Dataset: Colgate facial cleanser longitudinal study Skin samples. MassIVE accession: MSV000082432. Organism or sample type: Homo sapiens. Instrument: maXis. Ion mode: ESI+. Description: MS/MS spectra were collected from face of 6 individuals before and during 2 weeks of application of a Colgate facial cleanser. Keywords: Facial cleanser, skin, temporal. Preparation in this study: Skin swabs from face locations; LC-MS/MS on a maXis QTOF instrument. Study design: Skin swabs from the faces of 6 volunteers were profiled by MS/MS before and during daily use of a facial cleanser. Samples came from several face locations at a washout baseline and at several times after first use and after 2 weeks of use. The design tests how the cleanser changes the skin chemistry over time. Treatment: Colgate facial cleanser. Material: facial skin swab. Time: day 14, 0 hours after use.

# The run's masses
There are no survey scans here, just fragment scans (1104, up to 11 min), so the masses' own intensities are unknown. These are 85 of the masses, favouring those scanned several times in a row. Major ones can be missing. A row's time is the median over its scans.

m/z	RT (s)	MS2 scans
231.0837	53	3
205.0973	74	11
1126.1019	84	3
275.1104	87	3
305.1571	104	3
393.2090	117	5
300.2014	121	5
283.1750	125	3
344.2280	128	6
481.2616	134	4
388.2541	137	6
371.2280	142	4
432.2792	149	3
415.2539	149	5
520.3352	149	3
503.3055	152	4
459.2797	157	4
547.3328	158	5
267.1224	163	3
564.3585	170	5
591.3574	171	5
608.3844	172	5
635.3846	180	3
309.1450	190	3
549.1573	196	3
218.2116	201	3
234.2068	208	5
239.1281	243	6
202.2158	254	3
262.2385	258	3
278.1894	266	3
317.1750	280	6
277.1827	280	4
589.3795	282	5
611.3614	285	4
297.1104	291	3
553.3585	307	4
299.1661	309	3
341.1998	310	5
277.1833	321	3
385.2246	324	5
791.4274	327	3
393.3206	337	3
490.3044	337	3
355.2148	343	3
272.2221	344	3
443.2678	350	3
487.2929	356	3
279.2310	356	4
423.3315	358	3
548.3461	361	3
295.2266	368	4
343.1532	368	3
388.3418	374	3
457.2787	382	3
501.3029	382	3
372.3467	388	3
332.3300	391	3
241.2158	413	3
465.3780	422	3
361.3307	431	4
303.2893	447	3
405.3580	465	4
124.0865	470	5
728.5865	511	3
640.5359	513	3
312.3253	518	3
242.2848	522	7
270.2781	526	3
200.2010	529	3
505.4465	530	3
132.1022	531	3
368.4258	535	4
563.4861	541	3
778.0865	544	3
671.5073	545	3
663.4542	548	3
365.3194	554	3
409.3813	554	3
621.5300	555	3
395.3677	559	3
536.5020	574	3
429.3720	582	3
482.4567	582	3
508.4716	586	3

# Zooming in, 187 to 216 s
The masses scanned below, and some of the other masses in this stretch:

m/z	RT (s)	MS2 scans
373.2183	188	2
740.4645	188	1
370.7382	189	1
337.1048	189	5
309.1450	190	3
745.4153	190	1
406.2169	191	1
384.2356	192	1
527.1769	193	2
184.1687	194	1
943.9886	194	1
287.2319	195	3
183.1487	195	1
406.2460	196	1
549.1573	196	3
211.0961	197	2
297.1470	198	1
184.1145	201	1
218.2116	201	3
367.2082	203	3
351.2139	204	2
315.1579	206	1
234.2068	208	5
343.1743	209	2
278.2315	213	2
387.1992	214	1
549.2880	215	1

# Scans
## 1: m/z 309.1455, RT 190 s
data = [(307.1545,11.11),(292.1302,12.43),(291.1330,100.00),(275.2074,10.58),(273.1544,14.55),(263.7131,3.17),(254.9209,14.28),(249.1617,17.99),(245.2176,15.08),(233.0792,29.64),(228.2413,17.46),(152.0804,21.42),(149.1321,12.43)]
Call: Candidate ion formulas, none certain: C13H26O6P+, score 0.58; C15H21N2O5+, score 0.18; C18H22NaO3+, score 0.14. Top candidate: [M+H]+ of C13H25O6P. Assuming C13H26O6P+: peaks explained: 291.1330 C13H24O5P+, 149.1321 C11H17+.

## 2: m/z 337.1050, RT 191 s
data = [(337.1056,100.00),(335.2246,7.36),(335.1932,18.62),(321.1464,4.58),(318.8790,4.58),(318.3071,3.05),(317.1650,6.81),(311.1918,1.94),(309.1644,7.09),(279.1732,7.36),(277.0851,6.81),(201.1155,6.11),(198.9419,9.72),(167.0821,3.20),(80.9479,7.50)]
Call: Ion formula probably C18H18NaO5+. This ion alone may not settle the call.

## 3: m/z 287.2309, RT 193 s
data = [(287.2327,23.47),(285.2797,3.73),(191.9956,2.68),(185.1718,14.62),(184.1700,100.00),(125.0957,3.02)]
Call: [M+H]+ of C15H30N2O3, probably carboxymethyl-dimethyl-[3-(octanoylamino)propyl]azanium, CCCCCCCC(=O)NCCC[N+](C)(C)CC(=O)[O-]. Confidence 0.80.
Peak formulas, by exact mass:
- 184.1700 = C11H22NO+
- 287.2327 = C15H31N2O3+ precursor
Ranked candidates for C15H30N2O3 [M+H]+:
- carboxymethyl-dimethyl-[3-(octanoylamino)propyl]azanium, CCCCCCCC(=O)NCCC[N+](C)(C)CC(=O)[O-]: 80%
- something else: 20%

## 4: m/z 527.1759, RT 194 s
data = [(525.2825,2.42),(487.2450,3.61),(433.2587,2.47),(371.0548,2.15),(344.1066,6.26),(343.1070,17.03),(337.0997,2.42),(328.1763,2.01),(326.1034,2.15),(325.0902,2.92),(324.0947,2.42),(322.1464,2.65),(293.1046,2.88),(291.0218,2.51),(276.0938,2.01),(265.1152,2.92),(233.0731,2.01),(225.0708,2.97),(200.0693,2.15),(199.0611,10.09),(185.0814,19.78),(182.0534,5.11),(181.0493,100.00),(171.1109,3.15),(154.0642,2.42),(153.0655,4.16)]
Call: Tentatively COc1cc(C(=O)OCC2OC(Oc3cc(OC)c(OC)c(OC)c3)C(O)C(O)C2O)cc(OC)c1O or a related isomer (C24H30O13, [M+H]+). Confidence 0.52. Class: Tannins.
Peak formulas, by exact mass:
- 181.0493 = C9H9O4+
- 185.0814 = C9H13O4+
- 199.0611 = C9H11O5+
Ranked candidates for C24H30O13 [M+H]+:
- COc1cc(C(=O)OCC2OC(Oc3cc(OC)c(OC)c(OC)c3)C(O)C(O)C2O)cc(OC)c1O: 12%
- COc1cc(OC)c(OC2OC(COC(=O)c3cc(OC)c(O)c(OC)c3)C(O)C(O)C2O)c(OC)c1 (in silico): 4%
- something else: 84%

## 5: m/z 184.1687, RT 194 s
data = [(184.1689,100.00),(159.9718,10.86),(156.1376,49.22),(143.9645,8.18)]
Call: Likely formula C11H21NO ([M+H]+, ion C11H22NO+). Confidence 0.92.
Peak formulas, by exact mass:
- 156.1376 = C9H18NO+ (loss of C2H4)
- 184.1689 = C11H22NO+ precursor

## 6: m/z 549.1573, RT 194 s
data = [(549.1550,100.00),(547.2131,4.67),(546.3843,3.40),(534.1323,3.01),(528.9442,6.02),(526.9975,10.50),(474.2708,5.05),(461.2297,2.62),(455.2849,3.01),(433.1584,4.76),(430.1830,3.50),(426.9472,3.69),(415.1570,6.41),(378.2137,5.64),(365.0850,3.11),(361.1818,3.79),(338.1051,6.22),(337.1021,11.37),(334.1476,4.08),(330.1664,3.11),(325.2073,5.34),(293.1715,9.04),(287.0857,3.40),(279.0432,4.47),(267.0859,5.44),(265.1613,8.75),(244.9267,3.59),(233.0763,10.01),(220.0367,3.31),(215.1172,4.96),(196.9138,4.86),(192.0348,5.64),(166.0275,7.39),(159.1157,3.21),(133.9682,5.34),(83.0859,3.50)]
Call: Comes out with scan 4, and together they fit one molecule, C24H30O13, as [M+H]+ there and [M+Na]+ here. That would make the ion C24H30NaO13+.

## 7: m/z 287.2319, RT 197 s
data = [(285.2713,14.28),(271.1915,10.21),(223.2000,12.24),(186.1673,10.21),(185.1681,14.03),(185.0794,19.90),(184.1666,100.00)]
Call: Ion formula probably C15H31N2O3+. A better scan would help confirm this. Some main peaks are unassigned, so the spectrum may be mixed.

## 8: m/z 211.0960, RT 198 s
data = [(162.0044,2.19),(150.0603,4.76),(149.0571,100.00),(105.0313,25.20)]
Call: Ion formula C11H15O4+; adduct and structure open. A better scan would help confirm this. Some main peaks are unassigned, so the spectrum may be mixed.

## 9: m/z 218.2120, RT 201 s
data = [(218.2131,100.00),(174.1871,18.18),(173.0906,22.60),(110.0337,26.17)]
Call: Ion formula probably C12H28NO2+.

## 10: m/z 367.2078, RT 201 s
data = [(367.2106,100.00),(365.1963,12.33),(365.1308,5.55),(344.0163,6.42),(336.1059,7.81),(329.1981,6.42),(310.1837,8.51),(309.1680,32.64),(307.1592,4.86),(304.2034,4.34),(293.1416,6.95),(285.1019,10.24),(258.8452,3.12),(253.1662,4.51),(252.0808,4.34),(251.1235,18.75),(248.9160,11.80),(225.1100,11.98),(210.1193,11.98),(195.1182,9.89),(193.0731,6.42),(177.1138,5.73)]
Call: Ion formula probably C18H32NaO6+. A better scan would help confirm this.

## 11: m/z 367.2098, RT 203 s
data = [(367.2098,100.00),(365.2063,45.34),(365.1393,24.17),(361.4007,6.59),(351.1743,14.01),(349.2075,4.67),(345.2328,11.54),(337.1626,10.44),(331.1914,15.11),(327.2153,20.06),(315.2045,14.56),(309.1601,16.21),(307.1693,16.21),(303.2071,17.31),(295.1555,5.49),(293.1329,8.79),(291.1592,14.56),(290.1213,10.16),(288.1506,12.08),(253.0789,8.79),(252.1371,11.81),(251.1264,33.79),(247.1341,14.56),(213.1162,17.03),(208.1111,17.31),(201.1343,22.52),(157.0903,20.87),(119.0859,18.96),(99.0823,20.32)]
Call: Ion formula probably C18H32NaO6+. A better scan would help confirm this. Some main peaks are unassigned, so the spectrum may be mixed.

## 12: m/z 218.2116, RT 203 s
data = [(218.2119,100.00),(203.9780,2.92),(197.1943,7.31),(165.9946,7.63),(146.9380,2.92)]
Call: Ion formula probably C12H28NO2+.

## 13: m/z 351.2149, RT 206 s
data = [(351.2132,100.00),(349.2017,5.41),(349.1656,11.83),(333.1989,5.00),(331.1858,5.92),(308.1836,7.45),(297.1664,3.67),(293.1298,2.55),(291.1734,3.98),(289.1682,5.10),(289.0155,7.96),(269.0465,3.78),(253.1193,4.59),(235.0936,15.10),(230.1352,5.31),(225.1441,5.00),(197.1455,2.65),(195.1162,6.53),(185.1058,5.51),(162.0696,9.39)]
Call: Ion formula probably C20H31O5+. A better scan would help confirm this.

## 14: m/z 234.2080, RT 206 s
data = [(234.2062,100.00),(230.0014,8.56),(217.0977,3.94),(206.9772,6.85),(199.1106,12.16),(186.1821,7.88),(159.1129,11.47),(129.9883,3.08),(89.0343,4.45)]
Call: Ion formula probably C12H28NO3+. A better scan would help confirm this.

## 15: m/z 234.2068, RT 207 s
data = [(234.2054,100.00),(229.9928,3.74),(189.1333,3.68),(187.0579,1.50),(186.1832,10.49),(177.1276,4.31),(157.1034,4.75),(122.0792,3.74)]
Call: Ion formula C12H28NO3+; adduct and structure open. A better scan would help confirm this.

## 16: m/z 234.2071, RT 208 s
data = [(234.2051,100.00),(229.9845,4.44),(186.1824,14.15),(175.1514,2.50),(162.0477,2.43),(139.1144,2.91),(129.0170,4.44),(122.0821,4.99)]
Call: Ion formula C12H28NO3+; adduct and structure open. A better scan would help confirm this.

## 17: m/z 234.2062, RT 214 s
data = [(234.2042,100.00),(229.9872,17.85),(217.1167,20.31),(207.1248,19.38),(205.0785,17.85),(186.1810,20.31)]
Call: Ion formula probably C12H28NO3+.

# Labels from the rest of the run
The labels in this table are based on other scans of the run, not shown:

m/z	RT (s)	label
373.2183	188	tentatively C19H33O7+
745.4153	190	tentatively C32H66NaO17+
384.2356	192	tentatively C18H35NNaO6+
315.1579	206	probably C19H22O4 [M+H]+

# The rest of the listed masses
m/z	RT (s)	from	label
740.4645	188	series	probably a PEG-type polymer or detergent, in a series with steps of C2H4O
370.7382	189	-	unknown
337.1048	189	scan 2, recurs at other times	tentatively C18H18NaO5+ (perhaps background, or a peak's tail)
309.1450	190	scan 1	unknown
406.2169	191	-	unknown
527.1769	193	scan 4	tentatively COc1cc(C(=O)OCC2OC(Oc3cc(OC)c(OC)c(OC)c3)C(O)C(O)C2O)cc(OC)c1O or an isomer, C24H30O13 [M+H]+
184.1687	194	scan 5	probably C11H21NO [M+H]+
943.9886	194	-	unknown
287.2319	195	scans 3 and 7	likely carboxymethyl-dimethyl-[3-(octanoylamino)propyl]azanium, C15H30N2O3 [M+H]+, usually a lab contaminant
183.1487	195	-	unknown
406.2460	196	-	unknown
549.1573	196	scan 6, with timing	probably [M+Na]+ of the molecule that gives 527.1769 (C24H30O13)
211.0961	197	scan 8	probably C11H15O4+ (the spectrum may be mixed)
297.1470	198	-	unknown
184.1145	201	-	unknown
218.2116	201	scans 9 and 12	tentatively C12H28NO2+
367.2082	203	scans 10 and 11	tentatively C18H32NaO6+
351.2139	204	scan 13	tentatively C20H31O5+
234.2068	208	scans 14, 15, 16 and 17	tentatively C12H28NO3+
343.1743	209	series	probably a PEG-type polymer or detergent, in a series with steps of C2H4O
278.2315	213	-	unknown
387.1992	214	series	probably a PEG-type polymer or detergent, in a series with steps of C2H4O
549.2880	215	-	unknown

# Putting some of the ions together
- At 193 s, 2 masses probably come from one molecule, tentatively COc1cc(C(=O)OCC2OC(Oc3cc(OC)c(OC)c(OC)c3)C(O)C(O)C2O)cc(OC)c1O or an isomer (C24H30O13): 527.1769 [M+H]+ and 549.1573 [M+Na]+.